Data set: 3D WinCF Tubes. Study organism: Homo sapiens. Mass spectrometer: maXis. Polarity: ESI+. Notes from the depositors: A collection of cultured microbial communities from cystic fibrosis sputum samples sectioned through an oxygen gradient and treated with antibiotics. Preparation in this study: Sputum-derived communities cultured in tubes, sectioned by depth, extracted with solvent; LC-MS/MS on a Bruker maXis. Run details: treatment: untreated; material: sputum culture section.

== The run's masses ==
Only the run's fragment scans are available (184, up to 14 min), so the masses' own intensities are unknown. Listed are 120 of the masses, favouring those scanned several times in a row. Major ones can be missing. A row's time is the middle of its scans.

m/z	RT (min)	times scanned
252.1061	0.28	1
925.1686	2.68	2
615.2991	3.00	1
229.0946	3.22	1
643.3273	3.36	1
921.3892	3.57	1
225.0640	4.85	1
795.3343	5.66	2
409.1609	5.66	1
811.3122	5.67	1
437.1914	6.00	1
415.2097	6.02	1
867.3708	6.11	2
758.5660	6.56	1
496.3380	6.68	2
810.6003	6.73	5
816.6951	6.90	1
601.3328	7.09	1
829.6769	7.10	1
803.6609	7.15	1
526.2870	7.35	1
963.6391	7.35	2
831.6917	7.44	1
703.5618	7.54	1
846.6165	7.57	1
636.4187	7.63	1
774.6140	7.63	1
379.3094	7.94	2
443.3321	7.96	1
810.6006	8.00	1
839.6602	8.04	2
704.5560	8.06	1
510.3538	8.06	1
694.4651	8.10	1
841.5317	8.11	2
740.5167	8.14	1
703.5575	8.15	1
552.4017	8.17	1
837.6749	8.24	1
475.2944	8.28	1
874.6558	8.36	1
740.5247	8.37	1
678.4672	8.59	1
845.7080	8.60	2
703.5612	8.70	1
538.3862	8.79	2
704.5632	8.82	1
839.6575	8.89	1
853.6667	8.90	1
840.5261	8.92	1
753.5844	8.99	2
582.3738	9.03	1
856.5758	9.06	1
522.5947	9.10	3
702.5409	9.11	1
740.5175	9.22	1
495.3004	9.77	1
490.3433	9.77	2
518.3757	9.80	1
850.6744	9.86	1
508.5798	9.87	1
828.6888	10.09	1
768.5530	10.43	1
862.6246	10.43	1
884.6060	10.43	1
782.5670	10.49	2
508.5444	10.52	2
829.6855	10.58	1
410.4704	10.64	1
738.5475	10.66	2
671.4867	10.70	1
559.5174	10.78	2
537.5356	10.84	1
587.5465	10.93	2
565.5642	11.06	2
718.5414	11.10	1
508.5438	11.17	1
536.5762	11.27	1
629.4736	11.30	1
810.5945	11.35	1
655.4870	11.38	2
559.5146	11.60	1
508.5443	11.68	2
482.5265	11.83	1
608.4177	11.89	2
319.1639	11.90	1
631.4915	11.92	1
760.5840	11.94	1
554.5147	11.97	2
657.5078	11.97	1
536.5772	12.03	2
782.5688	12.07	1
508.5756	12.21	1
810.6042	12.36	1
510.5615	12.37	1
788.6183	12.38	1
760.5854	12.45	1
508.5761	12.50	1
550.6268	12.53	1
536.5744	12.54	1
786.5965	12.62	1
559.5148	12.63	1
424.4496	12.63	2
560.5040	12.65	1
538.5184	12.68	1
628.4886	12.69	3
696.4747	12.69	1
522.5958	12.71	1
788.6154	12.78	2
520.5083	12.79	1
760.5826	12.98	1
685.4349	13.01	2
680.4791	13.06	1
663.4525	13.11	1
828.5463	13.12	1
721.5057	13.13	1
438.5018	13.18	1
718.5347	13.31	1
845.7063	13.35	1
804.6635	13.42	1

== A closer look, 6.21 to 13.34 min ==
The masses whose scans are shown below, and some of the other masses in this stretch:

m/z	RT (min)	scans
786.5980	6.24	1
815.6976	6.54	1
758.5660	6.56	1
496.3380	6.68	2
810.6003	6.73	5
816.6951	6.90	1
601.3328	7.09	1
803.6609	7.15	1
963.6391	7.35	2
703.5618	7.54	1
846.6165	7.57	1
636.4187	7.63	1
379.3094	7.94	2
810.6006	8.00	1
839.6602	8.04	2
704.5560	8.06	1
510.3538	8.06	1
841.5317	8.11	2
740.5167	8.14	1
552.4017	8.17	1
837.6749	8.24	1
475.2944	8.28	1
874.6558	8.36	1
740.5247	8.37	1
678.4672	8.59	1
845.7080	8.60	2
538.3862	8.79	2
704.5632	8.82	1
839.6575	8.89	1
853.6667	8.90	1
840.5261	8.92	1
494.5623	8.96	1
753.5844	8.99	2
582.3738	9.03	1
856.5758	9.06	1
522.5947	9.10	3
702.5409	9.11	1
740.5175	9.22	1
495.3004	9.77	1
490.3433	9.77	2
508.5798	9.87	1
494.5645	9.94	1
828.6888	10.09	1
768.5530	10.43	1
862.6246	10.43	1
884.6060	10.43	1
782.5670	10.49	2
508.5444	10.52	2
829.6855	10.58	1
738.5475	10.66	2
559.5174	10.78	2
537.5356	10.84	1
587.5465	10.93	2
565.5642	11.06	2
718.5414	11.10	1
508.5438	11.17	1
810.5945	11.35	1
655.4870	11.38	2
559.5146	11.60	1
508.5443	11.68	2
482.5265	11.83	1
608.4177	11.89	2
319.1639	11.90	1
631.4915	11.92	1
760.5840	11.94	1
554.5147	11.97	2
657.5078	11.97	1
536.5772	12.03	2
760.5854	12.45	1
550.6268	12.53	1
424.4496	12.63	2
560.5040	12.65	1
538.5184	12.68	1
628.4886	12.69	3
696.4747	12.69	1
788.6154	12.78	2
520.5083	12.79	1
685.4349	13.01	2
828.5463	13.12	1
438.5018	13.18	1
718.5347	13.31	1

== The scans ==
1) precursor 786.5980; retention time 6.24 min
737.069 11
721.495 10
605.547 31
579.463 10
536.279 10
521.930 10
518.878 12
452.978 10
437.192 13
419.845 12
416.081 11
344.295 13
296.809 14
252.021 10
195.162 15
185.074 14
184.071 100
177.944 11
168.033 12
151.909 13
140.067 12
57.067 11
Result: PC 36:2, C44H84NO8P, [M+H]+; phosphatidylcholine by its class-specific fragments.
Peaks: 605.547 C39H73O4+ | 344.295 C23H38NO+

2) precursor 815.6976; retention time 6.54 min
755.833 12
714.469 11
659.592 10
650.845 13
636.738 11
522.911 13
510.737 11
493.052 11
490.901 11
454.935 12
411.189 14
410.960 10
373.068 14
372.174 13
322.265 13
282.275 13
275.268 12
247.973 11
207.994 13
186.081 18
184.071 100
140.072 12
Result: Level 3: SM 42:1;O2 | C47H95N2O6P | [M+H]+.
Peaks: 275.268 C15H35N2O2+

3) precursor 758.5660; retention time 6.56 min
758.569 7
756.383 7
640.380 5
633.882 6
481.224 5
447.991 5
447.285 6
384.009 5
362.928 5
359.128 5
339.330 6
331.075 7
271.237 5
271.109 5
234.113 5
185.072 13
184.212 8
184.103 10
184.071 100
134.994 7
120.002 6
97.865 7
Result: Lipid: PC 34:2 (C42H80NO8P, [M+H]+).
Peaks: 758.569 C42H81NO8P+ (precursor) | 447.285 C23H44O6P+ | 234.113 C13H16NO3+

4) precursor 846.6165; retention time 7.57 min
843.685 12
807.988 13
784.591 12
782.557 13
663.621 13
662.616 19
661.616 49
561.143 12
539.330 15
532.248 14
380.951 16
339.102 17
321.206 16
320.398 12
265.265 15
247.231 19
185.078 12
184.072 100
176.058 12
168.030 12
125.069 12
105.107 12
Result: [M+H]+ of PS 40:1, C46H88NO10P (rule-based lipid annotation).
Peaks: 661.616 C43H81O4+ | 539.330 C26H52O9P+ | 321.206 C19H29O4+

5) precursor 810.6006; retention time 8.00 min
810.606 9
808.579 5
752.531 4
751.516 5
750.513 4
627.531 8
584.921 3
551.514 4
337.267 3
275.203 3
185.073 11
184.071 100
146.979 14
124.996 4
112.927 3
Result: Ion formula C46H85NO8P+; adduct and structure open. (p = 0.99).
Peaks: 810.606 C46H85NO8P+ (precursor) | 627.531 C41H71O4+ | 551.514 C39H67O+

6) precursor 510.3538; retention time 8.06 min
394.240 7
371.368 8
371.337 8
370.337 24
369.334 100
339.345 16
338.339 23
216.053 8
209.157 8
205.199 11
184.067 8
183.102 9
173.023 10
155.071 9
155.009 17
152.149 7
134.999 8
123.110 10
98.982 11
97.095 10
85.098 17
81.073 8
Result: Ion formula C25H53NO7P+; adduct and structure open. (p = 0.93).
Peaks: 369.334 C23H45O3+ | 338.339 C22H44NO+ | 183.102 C10H15O3+ | 155.071 C8H11O3+ | 155.009 C3H8O5P+

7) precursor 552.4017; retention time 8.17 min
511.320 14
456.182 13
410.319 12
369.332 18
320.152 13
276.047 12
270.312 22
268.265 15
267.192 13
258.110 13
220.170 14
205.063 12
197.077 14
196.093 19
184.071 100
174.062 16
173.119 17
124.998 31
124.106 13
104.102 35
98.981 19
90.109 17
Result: C28H59NO7P+; most likely C28H58NO7P as [M+H]+. No structure assigned.

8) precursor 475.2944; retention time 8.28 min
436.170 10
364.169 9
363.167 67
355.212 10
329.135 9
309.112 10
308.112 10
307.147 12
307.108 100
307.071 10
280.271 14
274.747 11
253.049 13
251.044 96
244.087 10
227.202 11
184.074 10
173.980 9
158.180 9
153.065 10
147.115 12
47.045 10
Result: Ion formula probably C28H44O4P+. This scan alone may not settle the call. (p = 0.82).
Peaks: 307.147 C17H24O3P+ | 307.108 C16H20O4P+ | 251.044 C12H12O4P+ | 147.115 C11H15+
Ranked candidates for C28H43O4P [M+H]+: CC(C)(C)CC(C)(C)c1ccc(OP(=O)(O)Oc2ccc(C(C)(C)CC(C)(C)C)cc2)cc1: 0.19 | bis(4-tert-butylphenyl) 2-ethylhexyl phosphate, CCCCC(CC)COP(=O)(Oc1ccc(C(C)(C)C)cc1)Oc1ccc(C(C)(C)C)cc1: 0.14 | bis(2,4-ditert-butylphenyl) hydrogen phosphate, CC(C)(C)c1ccc(OP(=O)(O)Oc2ccc(C(C)(C)C)cc2C(C)(C)C)c(C(C)(C)C)c1: 0.03 | not listed: 0.64

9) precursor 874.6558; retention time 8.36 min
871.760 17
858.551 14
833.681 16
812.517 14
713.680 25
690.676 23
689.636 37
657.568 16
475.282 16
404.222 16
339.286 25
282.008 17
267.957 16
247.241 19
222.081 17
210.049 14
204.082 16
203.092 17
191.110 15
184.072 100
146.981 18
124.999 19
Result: A weak lead: PS 42:1, C48H92NO10P, [M+H]+. (p = 0.58).
Peaks: 690.676 C45H88NO3+ | 657.568 C39H77O7+ | 339.286 C21H39O3+ | 247.241 C18H31+ | 203.092 C9H15O5+ | 124.999 C2H6O4P+

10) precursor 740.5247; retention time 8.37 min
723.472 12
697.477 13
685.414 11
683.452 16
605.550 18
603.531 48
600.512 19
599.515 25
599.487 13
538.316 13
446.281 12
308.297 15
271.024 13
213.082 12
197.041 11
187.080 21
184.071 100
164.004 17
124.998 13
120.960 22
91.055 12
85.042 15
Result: Ion formula probably C41H75NO8P+.

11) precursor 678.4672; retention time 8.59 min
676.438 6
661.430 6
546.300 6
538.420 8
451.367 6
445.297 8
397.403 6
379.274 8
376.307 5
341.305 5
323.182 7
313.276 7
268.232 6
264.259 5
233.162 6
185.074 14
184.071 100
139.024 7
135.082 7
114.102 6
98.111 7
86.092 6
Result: A weak lead: PC 27:1;O, C35H68NO9P, [M+H]+. This scan alone may not settle the call. (p = 0.69).
Peaks: 538.420 C28H61NO6P+ | 397.403 C26H53O2+ | 376.307 C20H42NO5+ | 341.305 C21H41O3+ | 323.182 C18H27O5+ | 139.024 C3H7O6+

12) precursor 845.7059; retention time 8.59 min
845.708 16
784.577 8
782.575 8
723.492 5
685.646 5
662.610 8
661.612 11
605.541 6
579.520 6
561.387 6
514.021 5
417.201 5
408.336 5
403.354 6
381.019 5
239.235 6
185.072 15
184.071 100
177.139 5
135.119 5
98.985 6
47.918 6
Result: Ion formula probably C48H98N2O7P+.

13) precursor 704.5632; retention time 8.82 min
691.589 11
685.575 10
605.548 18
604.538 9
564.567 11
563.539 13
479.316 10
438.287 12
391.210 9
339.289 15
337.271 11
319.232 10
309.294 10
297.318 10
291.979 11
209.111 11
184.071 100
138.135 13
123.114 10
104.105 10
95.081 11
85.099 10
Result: Ion formula probably C39H79NO7P+. This scan alone may not settle the call. (p = 0.70).
Peaks: 605.548 C39H73O4+ | 604.538 C35H75NO4P+ | 564.567 C37H74NO2+ | 563.539 C37H71O3+ | 479.316 C24H48O7P+ | 339.289 C21H39O3+ | 337.271 C21H37O3+

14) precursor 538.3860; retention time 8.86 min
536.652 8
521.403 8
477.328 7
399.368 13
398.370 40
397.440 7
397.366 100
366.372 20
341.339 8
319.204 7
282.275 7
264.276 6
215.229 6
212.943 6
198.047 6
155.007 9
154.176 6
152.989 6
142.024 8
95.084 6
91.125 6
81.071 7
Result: Fragments are those of a lysophosphatidylethanolamine. Mass fits LPE 22:0, C27H56NO7P, as [M+H]+. Branching and the place of the chain on the backbone are not determined.
Peaks: 477.328 C25H50O6P+ (C2H7NO lost) | 397.366 C25H49O3+ | 366.372 C24H48NO+ | 341.339 C22H45O2+ | 319.204 C16H32O4P+ | 95.084 C7H11+ | 81.071 C6H9+

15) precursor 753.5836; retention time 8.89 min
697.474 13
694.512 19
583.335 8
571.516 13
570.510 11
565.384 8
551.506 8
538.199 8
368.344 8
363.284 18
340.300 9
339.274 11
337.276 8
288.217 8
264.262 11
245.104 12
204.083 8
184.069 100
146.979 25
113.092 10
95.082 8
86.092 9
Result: Ion formula probably C43H82N2O6P+. This scan alone may not settle the call.

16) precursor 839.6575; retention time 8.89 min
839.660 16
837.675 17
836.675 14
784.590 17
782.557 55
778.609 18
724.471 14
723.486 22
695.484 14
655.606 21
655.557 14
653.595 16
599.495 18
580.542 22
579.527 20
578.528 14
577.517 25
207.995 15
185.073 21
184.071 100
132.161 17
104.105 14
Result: Ion formula probably C48H92N2O7P+. This scan alone may not settle the call.

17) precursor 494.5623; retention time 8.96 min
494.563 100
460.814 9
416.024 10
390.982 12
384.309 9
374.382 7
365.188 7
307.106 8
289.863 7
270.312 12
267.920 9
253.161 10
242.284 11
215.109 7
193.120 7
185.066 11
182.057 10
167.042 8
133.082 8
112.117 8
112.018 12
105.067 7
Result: Ion formula probably C34H72N+. This scan alone may not settle the call.

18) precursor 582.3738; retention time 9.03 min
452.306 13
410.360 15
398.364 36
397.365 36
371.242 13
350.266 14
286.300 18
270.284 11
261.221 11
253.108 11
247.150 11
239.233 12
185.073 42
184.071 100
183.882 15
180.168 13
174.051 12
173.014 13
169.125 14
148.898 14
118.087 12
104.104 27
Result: Ion formula probably C28H57NO9P+. This scan alone may not settle the call. (p = 0.73).
Peaks: 410.360 C25H48NO3+ | 398.364 C24H48NO3+ | 397.365 C25H49O3+ | 371.242 C20H35O6+ | 261.221 C18H29O+ | 253.108 C13H17O5+ | 174.051 C3H13NO5P+ | 118.087 C5H12NO2+

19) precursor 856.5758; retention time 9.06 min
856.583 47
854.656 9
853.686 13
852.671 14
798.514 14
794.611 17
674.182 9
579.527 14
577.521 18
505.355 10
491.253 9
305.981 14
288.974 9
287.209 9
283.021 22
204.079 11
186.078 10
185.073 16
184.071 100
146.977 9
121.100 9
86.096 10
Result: Ion formula probably C46H83NO11P+. This scan alone may not settle the call.

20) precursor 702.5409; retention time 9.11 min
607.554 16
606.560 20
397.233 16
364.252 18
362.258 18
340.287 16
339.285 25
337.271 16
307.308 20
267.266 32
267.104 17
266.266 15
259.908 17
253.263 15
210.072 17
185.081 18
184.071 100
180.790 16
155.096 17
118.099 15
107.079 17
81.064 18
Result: Ion formula probably C39H77NO7P+.

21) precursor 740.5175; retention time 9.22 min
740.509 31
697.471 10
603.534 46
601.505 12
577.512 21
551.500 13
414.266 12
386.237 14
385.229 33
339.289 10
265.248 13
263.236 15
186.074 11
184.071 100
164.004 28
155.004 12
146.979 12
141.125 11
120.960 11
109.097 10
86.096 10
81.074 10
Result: Ion formula probably C41H75NO8P+. (p = 0.58).
Peaks: 603.534 C39H71O4+ | 551.500 C35H67O4+ | 339.289 C21H39O3+ | 263.236 C18H31O+ | 86.096 C5H12N+

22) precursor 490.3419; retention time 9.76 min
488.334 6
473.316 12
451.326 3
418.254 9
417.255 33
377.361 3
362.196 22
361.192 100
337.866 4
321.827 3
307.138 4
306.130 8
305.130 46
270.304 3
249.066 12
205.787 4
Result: Ion formula probably C31H44N3O2+. This scan alone may not settle the call. (p = 0.86).
Peaks: 473.316 C31H41N2O2+ (NH3 lost) | 417.255 C27H33N2O2+ (C4H11N lost) | 361.192 C23H25N2O2+ | 305.130 C19H17N2O2+ | 249.066 C15H9N2O2+

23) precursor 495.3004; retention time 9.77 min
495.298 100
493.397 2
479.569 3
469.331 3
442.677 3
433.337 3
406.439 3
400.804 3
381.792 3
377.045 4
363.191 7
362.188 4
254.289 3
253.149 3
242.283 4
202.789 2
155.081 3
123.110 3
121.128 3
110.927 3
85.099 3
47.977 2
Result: Ion formula C29H45NaO3P+; adduct and structure open. Another ion of the same compound would help confirm this.

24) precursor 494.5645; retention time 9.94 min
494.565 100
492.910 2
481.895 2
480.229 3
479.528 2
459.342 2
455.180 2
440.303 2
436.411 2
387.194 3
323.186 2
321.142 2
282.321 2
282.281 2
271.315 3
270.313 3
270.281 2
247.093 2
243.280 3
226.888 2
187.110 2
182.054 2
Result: Ion formula probably C34H72N+. This scan alone may not settle the call.

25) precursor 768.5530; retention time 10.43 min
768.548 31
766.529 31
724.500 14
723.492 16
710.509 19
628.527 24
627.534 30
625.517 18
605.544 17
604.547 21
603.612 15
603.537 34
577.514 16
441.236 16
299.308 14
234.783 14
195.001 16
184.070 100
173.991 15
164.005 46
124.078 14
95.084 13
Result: Ion formula probably C43H79NO8P+.

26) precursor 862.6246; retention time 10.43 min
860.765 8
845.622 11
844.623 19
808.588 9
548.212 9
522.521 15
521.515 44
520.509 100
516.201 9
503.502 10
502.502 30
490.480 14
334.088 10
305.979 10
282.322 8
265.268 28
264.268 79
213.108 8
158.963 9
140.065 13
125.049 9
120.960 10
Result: Likely the lipid Hex2Cer 34:1;O2 (C46H87NO13, [M+H]+). (p = 0.84).
Peaks: 808.588 C46H82NO10+ (3 H2O lost) | 520.509 C34H66NO2+ | 264.268 C18H34N+

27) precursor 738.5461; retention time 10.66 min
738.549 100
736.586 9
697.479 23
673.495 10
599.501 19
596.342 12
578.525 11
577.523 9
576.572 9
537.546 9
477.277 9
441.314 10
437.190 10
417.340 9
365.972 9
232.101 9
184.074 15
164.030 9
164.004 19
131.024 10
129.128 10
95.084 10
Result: ether phosphatidylcholine; PC O-34:5; C42H76NO7P; [M+H]+.
Peaks: 738.549 C42H77NO7P+ (precursor) | 673.495 C41H70O5P+ | 599.501 C39H67O4+ | 576.572 C38H74NO2+ | 441.314 C25H46O4P+ | 129.128 C8H17O+ | 95.084 C7H11+

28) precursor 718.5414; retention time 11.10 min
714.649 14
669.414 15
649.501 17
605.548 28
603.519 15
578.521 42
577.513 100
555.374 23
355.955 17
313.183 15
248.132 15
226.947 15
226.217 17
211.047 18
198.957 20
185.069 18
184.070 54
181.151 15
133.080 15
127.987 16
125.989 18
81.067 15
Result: Fragments are those of a phosphatidylethanolamine. Mass fits PE 34:1, C39H76NO8P, as [M+H]+.
Peaks: 578.521 C33H73NO4P+ | 577.513 C37H69O4+ | 226.217 C14H28NO+

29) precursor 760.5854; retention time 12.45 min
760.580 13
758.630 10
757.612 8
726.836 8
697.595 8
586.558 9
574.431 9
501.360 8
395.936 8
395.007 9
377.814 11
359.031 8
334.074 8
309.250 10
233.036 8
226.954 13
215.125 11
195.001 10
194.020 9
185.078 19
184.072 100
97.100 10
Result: PC 34:1, C42H82NO8P, [M+H]+; phosphatidylcholine by its class-specific fragments.
Peaks: 760.580 C42H83NO8P+ (precursor) | 194.020 C5H9NO5P+ | 97.100 C7H13+

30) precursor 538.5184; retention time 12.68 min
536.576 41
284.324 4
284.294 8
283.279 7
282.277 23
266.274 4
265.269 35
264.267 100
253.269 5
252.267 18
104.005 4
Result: The fragments point to ceramide: Cer 18:1;O2/16:0, C34H67NO3, [M+H]+. Double-bond positions are not determined.
Peaks: 284.294 C18H38NO+ | 282.277 C18H36NO+ | 264.267 C18H34N+ | 252.267 C17H34N+

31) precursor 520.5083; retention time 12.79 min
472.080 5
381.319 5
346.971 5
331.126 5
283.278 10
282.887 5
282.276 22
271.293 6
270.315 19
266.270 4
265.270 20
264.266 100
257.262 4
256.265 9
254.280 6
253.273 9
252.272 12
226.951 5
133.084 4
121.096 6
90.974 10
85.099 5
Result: The fragments point to ceramide: Cer 18:1;O2/16:0, C34H67NO3, [M+H-H2O]+.
Peaks: 282.276 C18H36NO+ | 270.315 C18H40N+ | 264.266 C18H34N+ | 256.265 C16H34NO+

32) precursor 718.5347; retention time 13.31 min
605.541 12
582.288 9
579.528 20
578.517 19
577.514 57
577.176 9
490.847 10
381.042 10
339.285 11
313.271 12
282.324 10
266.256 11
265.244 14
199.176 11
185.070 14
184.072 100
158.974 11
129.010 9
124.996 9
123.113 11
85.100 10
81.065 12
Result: Ion formula C39H77NO8P+; adduct and structure open. (p = 0.97).
Peaks: 577.514 C37H69O4+ | 313.271 C19H37O3+ | 85.100 C6H13+

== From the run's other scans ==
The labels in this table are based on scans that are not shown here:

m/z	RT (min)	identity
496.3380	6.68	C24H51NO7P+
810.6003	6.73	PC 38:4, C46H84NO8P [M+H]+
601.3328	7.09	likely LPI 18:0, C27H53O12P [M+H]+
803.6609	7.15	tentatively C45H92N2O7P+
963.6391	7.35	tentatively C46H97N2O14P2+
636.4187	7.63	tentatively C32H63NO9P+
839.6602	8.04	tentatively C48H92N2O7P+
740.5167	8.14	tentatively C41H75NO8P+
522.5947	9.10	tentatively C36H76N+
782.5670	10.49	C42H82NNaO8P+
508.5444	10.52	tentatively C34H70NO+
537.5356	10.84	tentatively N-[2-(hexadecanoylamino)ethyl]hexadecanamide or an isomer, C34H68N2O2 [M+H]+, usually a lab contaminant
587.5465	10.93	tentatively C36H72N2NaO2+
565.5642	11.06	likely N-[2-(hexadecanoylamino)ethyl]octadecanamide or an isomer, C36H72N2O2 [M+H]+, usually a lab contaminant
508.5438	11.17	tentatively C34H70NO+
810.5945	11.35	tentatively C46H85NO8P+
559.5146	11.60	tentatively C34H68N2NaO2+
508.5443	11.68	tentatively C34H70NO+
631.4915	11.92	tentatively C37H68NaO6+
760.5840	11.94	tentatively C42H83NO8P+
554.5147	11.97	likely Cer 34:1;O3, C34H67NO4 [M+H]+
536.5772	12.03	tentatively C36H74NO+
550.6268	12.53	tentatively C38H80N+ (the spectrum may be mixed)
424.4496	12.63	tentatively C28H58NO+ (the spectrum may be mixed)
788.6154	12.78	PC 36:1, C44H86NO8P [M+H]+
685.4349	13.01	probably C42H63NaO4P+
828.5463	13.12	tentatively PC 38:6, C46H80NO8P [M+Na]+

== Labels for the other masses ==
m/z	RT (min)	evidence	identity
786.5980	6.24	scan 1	PC 36:2, C44H84NO8P [M+H]+
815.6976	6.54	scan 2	SM 42:1;O2, C47H95N2O6P [M+H]+
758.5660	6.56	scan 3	PC 34:2, C42H80NO8P [M+H]+
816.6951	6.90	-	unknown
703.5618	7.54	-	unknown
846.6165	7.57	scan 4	PS 40:1, C46H88NO10P [M+H]+
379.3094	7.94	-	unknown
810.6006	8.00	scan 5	C46H85NO8P+
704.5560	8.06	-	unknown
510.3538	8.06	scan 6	C25H53NO7P+
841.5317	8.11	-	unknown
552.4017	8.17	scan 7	probably C28H58NO7P [M+H]+
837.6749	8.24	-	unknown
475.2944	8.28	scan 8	tentatively C28H44O4P+
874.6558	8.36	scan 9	tentatively PS 42:1, C48H92NO10P [M+H]+
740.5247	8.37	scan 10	tentatively C41H75NO8P+
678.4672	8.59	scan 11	tentatively PC 27:1;O, C35H68NO9P [M+H]+
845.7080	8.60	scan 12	tentatively C48H98N2O7P+
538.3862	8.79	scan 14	LPE 22:0, C27H56NO7P [M+H]+
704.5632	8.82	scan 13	tentatively C39H79NO7P+
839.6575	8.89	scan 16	tentatively C48H92N2O7P+
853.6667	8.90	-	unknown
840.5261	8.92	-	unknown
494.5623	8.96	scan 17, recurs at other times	tentatively C34H72N+ (perhaps background, or a peak's tail)
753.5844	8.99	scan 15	tentatively C43H82N2O6P+
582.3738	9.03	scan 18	tentatively C28H57NO9P+
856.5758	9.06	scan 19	tentatively C46H83NO11P+
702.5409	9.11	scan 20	tentatively C39H77NO7P+
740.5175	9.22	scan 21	tentatively C41H75NO8P+
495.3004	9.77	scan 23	probably C29H45NaO3P+
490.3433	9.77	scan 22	tentatively C31H44N3O2+
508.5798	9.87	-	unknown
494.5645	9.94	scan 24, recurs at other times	tentatively C34H72N+ (perhaps background, or a peak's tail)
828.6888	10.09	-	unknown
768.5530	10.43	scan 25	tentatively C43H79NO8P+
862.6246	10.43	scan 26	likely Hex2Cer 34:1;O2, C46H87NO13 [M+H]+
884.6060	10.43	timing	probably [M+Na]+ of the molecule that gives 862.6246 (likely Hex2Cer 34:1;O2)
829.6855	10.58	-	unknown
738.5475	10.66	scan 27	PC O-34:5, C42H76NO7P [M+H]+
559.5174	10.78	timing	probably [M+Na]+ of the molecule that gives 537.5356 (tentatively N-[2-(hexadecanoylamino)ethyl]hexadecanamide or an isomer), usually a lab contaminant
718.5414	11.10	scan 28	PE 34:1, C39H76NO8P [M+H]+
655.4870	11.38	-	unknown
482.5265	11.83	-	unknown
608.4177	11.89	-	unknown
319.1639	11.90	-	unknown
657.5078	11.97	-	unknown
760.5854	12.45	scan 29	PC 34:1, C42H82NO8P [M+H]+
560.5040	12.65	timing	probably [M+Na]+ of the molecule that gives 538.5184 (Cer 18:1;O2/16:0)
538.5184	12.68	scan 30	Cer 18:1;O2/16:0, C34H67NO3 [M+H]+
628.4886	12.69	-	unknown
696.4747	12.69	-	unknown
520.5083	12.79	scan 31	Cer 18:1;O2/16:0, C34H67NO3 [M+H-H2O]+
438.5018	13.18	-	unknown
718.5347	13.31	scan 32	C39H77NO8P+

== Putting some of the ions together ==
- At 10.43 min, 2 masses probably come from one molecule, likely Hex2Cer 34:1;O2 (C46H87NO13): 862.6246 [M+H]+ and 884.6060 [M+Na]+.
- At 10.84 min, 2 masses probably come from one molecule, tentatively N-[2-(hexadecanoylamino)ethyl]hexadecanamide or an isomer (C34H68N2O2), usually a lab contaminant: 537.5356 [M+H]+ and 559.5174 [M+Na]+.
- At 12.68 min, 2 masses probably come from one molecule, Cer 18:1;O2/16:0 (C34H67NO3): 538.5184 [M+H]+ and 560.5040 [M+Na]+.